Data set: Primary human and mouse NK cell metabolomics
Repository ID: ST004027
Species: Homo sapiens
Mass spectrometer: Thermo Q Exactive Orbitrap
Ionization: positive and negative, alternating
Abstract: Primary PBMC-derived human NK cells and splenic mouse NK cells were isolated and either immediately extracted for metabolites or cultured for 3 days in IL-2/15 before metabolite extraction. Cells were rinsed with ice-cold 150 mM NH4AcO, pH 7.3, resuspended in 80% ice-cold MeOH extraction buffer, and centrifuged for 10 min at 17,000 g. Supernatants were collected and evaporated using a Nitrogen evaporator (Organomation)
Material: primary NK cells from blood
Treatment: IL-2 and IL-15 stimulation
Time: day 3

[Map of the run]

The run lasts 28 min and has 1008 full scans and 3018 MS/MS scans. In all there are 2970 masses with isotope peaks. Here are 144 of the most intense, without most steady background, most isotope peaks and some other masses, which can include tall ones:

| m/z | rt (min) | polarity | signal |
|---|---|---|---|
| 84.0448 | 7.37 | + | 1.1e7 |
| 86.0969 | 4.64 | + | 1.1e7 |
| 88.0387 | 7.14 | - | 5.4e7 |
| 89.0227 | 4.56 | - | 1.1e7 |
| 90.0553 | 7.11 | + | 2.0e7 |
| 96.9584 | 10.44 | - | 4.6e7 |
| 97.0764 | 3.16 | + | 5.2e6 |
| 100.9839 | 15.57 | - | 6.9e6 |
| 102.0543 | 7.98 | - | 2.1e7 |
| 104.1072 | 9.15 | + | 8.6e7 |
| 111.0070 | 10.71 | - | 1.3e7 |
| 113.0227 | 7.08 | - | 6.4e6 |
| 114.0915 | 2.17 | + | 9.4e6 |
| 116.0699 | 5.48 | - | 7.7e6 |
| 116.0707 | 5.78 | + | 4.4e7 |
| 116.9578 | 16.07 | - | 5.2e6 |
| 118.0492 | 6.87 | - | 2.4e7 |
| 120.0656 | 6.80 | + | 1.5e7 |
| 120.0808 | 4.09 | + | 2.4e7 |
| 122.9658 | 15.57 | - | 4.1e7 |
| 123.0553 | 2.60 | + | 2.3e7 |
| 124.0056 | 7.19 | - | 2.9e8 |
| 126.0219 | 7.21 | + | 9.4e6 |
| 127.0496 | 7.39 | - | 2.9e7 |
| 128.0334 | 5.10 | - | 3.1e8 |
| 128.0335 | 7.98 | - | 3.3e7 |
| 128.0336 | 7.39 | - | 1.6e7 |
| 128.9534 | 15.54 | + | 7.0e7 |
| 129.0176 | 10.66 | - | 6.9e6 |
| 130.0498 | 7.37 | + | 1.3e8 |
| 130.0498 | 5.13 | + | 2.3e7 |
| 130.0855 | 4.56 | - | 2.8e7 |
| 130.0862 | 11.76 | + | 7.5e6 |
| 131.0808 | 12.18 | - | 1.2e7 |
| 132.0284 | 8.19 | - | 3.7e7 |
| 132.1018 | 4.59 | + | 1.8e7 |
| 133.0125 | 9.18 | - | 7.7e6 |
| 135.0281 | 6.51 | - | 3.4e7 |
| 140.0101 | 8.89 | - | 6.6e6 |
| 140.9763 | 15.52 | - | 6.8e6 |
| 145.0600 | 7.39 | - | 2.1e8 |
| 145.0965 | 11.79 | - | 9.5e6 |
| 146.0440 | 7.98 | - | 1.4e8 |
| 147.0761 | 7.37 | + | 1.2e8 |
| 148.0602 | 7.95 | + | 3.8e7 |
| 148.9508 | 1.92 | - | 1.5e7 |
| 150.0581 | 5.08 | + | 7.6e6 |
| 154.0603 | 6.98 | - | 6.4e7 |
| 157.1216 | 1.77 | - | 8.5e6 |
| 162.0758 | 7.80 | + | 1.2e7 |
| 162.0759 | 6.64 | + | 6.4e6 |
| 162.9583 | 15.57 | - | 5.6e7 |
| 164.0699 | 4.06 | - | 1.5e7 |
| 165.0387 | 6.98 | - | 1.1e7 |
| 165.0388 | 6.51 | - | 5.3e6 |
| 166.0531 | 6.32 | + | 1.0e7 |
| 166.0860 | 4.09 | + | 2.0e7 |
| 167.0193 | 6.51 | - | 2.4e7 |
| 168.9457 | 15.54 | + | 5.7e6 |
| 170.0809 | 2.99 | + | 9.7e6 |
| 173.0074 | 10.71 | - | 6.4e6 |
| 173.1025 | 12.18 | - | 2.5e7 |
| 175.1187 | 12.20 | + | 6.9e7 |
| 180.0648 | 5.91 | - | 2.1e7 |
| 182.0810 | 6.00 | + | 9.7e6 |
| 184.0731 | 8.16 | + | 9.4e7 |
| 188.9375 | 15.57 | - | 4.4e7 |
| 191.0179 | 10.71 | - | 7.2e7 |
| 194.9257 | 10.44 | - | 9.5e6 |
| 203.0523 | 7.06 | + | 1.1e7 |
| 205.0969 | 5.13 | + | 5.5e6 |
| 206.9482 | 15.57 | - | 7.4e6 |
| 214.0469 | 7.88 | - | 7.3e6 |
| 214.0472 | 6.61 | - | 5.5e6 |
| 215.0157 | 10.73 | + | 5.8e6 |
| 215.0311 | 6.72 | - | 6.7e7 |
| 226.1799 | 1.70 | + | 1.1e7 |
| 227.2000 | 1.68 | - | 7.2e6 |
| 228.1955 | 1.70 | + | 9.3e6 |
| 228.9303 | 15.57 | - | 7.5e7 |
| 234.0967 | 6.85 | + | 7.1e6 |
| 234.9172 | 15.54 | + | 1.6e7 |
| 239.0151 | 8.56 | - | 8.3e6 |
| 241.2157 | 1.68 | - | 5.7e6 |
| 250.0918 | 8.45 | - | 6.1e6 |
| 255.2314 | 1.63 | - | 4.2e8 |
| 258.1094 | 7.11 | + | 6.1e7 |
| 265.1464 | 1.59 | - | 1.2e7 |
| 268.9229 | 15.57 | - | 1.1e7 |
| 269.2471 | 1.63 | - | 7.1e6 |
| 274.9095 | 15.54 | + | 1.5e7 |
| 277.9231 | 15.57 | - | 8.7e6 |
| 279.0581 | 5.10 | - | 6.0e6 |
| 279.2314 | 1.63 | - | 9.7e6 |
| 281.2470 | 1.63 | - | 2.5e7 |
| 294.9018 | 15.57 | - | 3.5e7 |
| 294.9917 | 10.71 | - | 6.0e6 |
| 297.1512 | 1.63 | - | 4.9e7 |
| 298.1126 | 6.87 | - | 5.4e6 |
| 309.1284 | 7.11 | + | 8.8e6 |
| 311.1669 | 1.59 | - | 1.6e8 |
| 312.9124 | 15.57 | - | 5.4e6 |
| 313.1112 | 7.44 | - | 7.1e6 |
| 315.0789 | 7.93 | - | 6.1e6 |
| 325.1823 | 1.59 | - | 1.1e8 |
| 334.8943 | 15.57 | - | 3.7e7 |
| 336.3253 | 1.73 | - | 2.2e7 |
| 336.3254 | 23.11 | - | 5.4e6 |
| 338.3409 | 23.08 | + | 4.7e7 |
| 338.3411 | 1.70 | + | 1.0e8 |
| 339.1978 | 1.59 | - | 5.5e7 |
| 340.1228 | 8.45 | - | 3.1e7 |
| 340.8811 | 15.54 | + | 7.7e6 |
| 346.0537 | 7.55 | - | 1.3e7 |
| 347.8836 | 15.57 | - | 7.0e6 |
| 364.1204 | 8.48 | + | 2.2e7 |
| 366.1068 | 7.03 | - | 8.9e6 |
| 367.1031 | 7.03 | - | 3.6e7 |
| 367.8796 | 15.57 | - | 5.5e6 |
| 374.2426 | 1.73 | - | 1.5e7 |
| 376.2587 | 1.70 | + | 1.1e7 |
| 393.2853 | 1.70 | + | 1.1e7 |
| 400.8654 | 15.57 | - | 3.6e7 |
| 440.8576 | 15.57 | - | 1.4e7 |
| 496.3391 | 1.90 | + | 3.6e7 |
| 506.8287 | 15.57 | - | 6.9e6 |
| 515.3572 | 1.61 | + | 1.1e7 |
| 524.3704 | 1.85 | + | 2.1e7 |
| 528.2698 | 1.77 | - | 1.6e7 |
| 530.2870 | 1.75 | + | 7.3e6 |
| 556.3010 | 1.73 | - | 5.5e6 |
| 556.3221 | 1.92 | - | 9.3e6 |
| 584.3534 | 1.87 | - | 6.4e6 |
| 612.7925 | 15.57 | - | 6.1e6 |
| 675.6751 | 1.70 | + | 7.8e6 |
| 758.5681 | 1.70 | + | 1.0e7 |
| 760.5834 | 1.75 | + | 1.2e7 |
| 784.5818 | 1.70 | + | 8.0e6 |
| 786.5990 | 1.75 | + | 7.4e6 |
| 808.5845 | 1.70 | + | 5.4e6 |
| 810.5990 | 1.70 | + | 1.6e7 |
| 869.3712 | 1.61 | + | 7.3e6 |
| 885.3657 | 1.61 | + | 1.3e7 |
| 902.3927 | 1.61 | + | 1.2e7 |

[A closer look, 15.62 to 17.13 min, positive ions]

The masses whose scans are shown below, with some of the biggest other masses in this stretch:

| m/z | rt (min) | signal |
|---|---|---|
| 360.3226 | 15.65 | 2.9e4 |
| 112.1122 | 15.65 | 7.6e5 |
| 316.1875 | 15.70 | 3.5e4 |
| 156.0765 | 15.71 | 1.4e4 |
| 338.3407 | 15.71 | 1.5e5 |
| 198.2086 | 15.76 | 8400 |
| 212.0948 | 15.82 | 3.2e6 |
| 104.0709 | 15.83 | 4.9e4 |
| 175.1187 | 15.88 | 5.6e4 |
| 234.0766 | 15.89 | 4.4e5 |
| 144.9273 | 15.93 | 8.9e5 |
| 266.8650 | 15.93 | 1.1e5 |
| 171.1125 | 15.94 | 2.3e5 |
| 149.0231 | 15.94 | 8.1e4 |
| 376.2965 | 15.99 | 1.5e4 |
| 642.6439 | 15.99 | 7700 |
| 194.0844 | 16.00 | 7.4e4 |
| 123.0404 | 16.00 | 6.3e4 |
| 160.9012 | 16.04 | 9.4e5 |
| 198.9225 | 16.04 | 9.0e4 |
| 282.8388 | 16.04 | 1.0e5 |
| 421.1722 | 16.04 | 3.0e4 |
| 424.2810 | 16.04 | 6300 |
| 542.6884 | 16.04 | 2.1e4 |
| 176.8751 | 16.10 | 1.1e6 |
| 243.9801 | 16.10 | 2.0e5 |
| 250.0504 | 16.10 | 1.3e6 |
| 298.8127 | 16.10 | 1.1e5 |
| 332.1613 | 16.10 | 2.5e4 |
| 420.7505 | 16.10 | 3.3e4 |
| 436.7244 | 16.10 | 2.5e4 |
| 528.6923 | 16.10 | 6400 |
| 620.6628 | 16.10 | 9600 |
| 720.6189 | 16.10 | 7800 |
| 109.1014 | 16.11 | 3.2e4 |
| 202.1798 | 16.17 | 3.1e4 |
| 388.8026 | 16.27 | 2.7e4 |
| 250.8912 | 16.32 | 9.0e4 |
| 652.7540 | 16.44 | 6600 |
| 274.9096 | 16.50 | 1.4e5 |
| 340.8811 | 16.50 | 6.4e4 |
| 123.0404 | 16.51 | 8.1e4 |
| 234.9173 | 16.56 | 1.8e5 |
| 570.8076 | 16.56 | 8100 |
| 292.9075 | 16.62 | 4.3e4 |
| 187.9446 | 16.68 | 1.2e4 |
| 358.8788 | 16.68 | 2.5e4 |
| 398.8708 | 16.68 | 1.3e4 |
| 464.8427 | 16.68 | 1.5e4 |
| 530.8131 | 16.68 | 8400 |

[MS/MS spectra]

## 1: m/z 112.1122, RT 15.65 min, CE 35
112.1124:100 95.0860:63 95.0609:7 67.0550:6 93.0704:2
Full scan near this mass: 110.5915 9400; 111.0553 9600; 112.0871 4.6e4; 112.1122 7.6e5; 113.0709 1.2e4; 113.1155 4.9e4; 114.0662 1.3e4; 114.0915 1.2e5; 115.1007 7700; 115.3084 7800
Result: Ion formula C7H14N+; adduct and structure open.
Assigned peaks:
- m/z 67.0550 C5H7+ (C2H7N lost)
- m/z 95.0860 C7H11+ (NH3 lost)
- m/z 112.1124 precursor

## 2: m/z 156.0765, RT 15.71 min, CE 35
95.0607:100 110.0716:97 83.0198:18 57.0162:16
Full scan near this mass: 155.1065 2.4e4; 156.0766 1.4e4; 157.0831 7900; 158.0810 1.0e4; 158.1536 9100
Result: Likely formula C6H9N3O2 ([M+H]+, ion C6H10N3O2+). Likely class: Carboxylic acids and derivatives.
Structure candidates for C6H9N3O2 [M+H]+, most likely first:
- histidine, NC(Cc1c[nH]cn1)C(=O)O (0.44)
- 3-Imidazolyl-alanine, NC(Cc1ncc[nH]1)C(=O)O (0.14)
- something else (0.42)
Assigned peaks:
- m/z 95.0607 C5H7N2+ (CH3NO2 lost)
- m/z 110.0716 C5H8N3+ (CH2O2 lost)

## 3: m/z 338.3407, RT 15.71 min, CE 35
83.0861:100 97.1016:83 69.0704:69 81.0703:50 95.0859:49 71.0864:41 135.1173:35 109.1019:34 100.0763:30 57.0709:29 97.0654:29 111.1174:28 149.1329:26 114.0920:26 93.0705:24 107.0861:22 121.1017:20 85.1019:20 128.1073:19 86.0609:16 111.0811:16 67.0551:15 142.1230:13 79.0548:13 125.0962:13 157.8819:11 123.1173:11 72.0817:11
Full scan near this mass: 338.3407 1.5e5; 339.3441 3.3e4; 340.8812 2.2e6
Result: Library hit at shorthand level: FA 22:1 amide | C22H43NO | [M+H]+. Compound class: fatty acid amide.
Assigned peaks:
- m/z 57.0709 C4H9+
- m/z 67.0551 C5H7+
- m/z 69.0704 C5H9+
- m/z 71.0864 C5H11+
- m/z 81.0703 C6H9+
- m/z 83.0861 C6H11+
- m/z 85.1019 C6H13+
- m/z 86.0609 C4H8NO+
- m/z 93.0705 C7H9+
- m/z 95.0859 C7H11+
- m/z 97.0654 C6H9O+
- m/z 97.1016 C7H13+
- m/z 100.0763 C5H10NO+
- m/z 107.0861 C8H11+
- m/z 109.1019 C8H13+
- m/z 111.0811 C7H11O+
- m/z 111.1174 C8H15+
- m/z 114.0920 C6H12NO+
- m/z 121.1017 C9H13+
- m/z 123.1173 C9H15+
- m/z 125.0962 C8H13O+
- m/z 128.1073 C7H14NO+
- m/z 135.1173 C10H15+
- m/z 149.1329 C11H17+

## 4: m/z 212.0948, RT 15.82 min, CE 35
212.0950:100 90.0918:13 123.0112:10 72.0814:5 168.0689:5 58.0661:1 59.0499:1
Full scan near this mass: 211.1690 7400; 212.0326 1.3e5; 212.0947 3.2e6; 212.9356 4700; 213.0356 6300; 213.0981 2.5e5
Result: Ion formula C7H18NO4S+; adduct and structure open. Likely class: Organic sulfonic acids and derivatives.
Assigned peaks:
- m/z 58.0661 C3H8N+ (C4H10O4S lost)
- m/z 59.0499 C3H7O+ (C4H11NO3S lost)
- m/z 72.0814 C4H10N+ (C3H8O4S lost)
- m/z 90.0918 C4H12NO+ (C3H6O3S lost)
- m/z 123.0112 C3H7O3S+ (C4H11NO lost)
- m/z 168.0689 C5H14NO3S+ (C2H4O lost)
- m/z 212.0950 precursor

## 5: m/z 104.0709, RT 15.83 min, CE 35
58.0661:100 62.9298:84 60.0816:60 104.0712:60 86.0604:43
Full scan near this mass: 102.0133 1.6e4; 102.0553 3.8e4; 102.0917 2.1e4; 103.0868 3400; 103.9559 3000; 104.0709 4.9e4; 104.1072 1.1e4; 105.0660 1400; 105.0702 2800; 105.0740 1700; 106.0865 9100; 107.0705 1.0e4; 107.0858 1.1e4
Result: Likely formula C4H9NO2 ([M+H]+, ion C4H10NO2+).
Assigned peaks:
- m/z 58.0661 C3H8N+ (CH2O2 lost)
- m/z 60.0816 C3H10N+ (CO2 lost)
- m/z 86.0604 C4H8NO+ (H2O lost)
- m/z 104.0712 precursor

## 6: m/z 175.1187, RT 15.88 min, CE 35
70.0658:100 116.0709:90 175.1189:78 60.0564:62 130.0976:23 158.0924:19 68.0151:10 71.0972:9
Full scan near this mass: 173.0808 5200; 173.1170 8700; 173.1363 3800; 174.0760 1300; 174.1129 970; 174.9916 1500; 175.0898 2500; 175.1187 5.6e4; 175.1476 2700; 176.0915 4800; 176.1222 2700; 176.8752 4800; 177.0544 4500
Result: [M+H]+, C6H14N4O2, N=C(N)NCCCC(N)C(=O)O, Arginine [level 2]. (Carboxylic acids and derivatives).
Assigned peaks:
- m/z 70.0658 C4H8N+ (C2H7N3O2 lost)
- m/z 116.0709 C5H10NO2+ (CH5N3 lost)
- m/z 130.0976 C5H12N3O+ (CH3NO lost)
- m/z 158.0924 C6H12N3O2+ (NH3 lost)
- m/z 175.1189 precursor

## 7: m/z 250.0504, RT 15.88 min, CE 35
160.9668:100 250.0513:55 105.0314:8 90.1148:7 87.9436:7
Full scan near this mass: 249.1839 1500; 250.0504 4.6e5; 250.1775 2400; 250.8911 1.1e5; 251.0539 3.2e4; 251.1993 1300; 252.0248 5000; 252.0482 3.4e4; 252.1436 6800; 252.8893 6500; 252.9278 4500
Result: Ion formula C7H17KNO4S+; adduct and structure open. Another ion of the same compound would help confirm this.
Assigned peaks:
- m/z 160.9668 C3H6KO3S+ (C4H11NO lost)
- m/z 250.0513 precursor

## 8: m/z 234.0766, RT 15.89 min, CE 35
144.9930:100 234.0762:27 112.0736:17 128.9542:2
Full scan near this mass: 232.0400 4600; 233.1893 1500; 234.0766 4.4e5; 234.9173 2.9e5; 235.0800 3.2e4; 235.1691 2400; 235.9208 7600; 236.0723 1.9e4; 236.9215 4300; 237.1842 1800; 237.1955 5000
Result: Ion formula probably C7H17NNaO4S+. Likely class: Organic sulfonic acids and derivatives.
Structure candidates for C7H17NO4S [M+Na]+, most likely first:
- C[N+](C)(CCO)CCCS(=O)(=O)[O-] (0.30)
- something else (0.70)
Assigned peaks:
- m/z 112.0736 C4H11NNaO+ (C3H6O3S lost)
- m/z 144.9930 C3H6NaO3S+ (C4H11NO lost)
- m/z 234.0762 precursor

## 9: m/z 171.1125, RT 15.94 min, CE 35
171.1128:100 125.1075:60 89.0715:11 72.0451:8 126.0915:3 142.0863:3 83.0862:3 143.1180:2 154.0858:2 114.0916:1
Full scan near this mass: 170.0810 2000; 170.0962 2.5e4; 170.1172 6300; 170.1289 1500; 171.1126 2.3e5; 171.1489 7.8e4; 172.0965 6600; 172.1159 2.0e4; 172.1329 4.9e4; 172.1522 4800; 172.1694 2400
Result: Ion formula C8H15N2O2+; adduct and structure open.
Assigned peaks:
- m/z 72.0451 C3H6NO+ (C5H9NO lost)
- m/z 83.0862 C6H11+ (C2H4N2O2 lost)
- m/z 89.0715 C3H9N2O+ (C5H6O lost)
- m/z 125.1075 C7H13N2+ (CH2O2 lost)
- m/z 126.0915 C7H12NO+ (CH3NO lost)
- m/z 142.0863 C7H12NO2+ (CH3N lost)
- m/z 171.1128 precursor

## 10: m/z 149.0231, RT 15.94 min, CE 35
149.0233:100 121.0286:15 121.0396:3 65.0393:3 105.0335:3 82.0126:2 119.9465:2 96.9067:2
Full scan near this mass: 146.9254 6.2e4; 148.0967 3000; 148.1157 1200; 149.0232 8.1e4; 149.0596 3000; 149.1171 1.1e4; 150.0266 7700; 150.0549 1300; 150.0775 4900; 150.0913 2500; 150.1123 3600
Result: Ion formula C8H5O3+; adduct and structure open.
Assigned peaks:
- m/z 65.0393 C5H5+ (C3O3 lost)
- m/z 105.0335 C7H5O+ (CO2 lost)
- m/z 121.0286 C7H5O2+ (CO lost)
- m/z 149.0233 precursor

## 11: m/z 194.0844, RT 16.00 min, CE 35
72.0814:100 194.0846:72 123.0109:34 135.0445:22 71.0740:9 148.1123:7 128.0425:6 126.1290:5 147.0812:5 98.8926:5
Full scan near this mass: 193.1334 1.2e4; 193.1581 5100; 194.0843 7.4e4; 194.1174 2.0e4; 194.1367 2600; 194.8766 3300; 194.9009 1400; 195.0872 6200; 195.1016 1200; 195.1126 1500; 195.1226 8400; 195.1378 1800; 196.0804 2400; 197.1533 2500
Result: Ion formula probably C7H16NO3S+.
Assigned peaks:
- m/z 72.0814 C4H10N+ (C3H6O3S lost)
- m/z 123.0109 C3H7O3S+ (C4H9N lost)
- m/z 194.0846 precursor

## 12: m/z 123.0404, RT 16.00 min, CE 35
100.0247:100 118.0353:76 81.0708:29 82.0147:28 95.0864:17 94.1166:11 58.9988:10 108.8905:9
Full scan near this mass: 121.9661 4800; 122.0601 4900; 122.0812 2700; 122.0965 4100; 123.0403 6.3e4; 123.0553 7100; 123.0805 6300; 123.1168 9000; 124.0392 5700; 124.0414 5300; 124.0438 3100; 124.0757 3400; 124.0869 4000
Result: Probably not a sample metabolite as such: magnesium adduct ion, MgC4H7N2O+.

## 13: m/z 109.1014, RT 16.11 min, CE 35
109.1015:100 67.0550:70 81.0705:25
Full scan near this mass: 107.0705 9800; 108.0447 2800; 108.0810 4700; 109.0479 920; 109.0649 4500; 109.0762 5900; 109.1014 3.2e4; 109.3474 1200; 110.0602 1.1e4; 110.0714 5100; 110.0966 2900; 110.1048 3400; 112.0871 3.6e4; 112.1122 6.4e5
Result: Ion formula C8H13+; adduct and structure open.
Assigned peaks:
- m/z 67.0550 C5H7+ (C3H6 lost)
- m/z 81.0705 C6H9+ (C2H4 lost)
- m/z 109.1015 precursor

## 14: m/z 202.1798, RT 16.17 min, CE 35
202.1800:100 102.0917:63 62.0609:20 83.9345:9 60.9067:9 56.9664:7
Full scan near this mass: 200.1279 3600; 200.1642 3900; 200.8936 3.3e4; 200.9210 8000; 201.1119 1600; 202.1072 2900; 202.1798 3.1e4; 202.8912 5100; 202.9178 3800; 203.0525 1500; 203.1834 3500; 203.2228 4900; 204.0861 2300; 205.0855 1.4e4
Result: Likely 4-Hydroxy-1-(2-hydroxyethyl)-2,2,6,6-tetramethylpiperidine, CC1(C)CC(O)CC(C)(C)N1CCO (C11H23NO2, [M+H]+).
Structure candidates for C11H23NO2 [M+H]+, most likely first:
- 4-Hydroxy-1-(2-hydroxyethyl)-2,2,6,6-tetramethylpiperidine, CC1(C)CC(O)CC(C)(C)N1CCO (0.77)
- something else (0.23)
Assigned peaks:
- m/z 62.0609 C2H8NO+ (C9H16O lost)
- m/z 102.0917 C5H12NO+ (C6H12O lost)
- m/z 202.1800 precursor

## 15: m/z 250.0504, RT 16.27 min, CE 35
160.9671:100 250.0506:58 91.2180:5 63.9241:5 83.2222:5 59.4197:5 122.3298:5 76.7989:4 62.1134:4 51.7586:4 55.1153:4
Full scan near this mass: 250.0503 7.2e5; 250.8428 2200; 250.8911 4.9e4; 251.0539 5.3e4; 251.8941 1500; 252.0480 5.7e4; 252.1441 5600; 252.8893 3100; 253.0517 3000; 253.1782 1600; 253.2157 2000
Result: Ion formula C7H17KNO4S+; adduct and structure open. Another ion of the same compound would help confirm this.
Assigned peaks:
- m/z 160.9671 C3H6KO3S+ (C4H11NO lost)
- m/z 250.0506 precursor

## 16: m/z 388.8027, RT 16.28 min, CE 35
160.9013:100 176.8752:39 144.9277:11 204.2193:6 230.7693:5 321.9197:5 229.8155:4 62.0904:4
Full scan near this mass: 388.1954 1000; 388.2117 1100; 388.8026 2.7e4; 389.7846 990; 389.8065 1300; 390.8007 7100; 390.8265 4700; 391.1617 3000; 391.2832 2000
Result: Likely inorganic or metal-containing ion.

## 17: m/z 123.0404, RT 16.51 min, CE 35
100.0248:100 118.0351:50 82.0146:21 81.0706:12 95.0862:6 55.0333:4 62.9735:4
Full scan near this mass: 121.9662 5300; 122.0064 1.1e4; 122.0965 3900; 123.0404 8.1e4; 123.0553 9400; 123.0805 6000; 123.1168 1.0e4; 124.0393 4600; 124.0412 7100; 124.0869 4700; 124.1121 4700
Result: Probably not a sample metabolite as such: magnesium adduct ion, MgC4H7N2O+.

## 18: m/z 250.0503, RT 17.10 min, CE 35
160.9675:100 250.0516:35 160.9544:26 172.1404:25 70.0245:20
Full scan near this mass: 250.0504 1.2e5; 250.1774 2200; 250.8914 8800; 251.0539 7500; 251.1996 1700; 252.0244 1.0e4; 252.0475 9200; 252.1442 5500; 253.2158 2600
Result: Ion formula C7H17KNO4S+; adduct and structure open. Another ion of the same compound would help confirm this.
Assigned peaks:
- m/z 160.9675 C3H6KO3S+ (C4H11NO lost)
- m/z 250.0516 precursor

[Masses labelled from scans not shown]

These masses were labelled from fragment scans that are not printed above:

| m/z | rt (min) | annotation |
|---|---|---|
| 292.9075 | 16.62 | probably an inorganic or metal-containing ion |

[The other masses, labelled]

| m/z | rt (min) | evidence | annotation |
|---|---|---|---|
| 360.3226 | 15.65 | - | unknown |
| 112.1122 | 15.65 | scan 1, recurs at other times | C7H14N+ (perhaps background, or a peak's tail) |
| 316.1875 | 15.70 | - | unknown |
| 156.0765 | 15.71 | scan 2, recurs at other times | probably C6H9N3O2 [M+H]+ (perhaps background, or a peak's tail) |
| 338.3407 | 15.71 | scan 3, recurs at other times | putatively FA 22:1 amide, C22H43NO [M+H]+, usually a lab contaminant (perhaps background, or a peak's tail) |
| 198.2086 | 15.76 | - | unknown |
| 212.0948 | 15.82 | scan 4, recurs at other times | C7H18NO4S+ (perhaps background, or a peak's tail) |
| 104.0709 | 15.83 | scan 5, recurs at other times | probably C4H9NO2 [M+H]+ (perhaps background, or a peak's tail) |
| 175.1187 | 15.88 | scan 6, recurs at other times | putatively Arginine, C6H14N4O2 [M+H]+ (perhaps background, or a peak's tail) |
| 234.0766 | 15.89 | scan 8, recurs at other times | tentatively C7H17NNaO4S+ (perhaps background, or a peak's tail) |
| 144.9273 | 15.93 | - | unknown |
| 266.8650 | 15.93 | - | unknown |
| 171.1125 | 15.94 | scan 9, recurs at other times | C8H15N2O2+ (perhaps background, or a peak's tail) |
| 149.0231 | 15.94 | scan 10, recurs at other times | C8H5O3+ (perhaps background, or a peak's tail) |
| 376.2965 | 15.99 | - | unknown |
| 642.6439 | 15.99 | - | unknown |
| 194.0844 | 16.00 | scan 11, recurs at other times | tentatively C7H16NO3S+ (perhaps background, or a peak's tail) |
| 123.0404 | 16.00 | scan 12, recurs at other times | probably a magnesium adduct ion (perhaps background, or a peak's tail) |
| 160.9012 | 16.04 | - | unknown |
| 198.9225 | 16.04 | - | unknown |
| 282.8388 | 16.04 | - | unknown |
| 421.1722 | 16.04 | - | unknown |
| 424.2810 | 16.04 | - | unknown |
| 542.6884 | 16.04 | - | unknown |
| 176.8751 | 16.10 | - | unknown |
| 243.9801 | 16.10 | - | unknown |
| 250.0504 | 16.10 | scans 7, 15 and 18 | probably C7H17KNO4S+ |
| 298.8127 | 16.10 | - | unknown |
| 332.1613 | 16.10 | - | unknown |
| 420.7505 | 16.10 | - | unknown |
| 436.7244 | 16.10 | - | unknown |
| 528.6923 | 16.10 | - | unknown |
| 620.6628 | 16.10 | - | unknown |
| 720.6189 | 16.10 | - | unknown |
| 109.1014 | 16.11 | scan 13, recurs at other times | C8H13+ (perhaps background, or a peak's tail) |
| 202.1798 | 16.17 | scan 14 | likely 4-Hydroxy-1-(2-hydroxyethyl)-2,2,6,6-tetramethylpiperidine, C11H23NO2 [M+H]+, usually a lab contaminant |
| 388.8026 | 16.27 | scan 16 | probably an inorganic or metal-containing ion |
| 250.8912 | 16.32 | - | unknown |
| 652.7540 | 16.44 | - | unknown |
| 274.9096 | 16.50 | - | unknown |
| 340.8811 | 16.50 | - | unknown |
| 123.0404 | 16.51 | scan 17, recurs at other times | probably a magnesium adduct ion (perhaps background, or a peak's tail) |
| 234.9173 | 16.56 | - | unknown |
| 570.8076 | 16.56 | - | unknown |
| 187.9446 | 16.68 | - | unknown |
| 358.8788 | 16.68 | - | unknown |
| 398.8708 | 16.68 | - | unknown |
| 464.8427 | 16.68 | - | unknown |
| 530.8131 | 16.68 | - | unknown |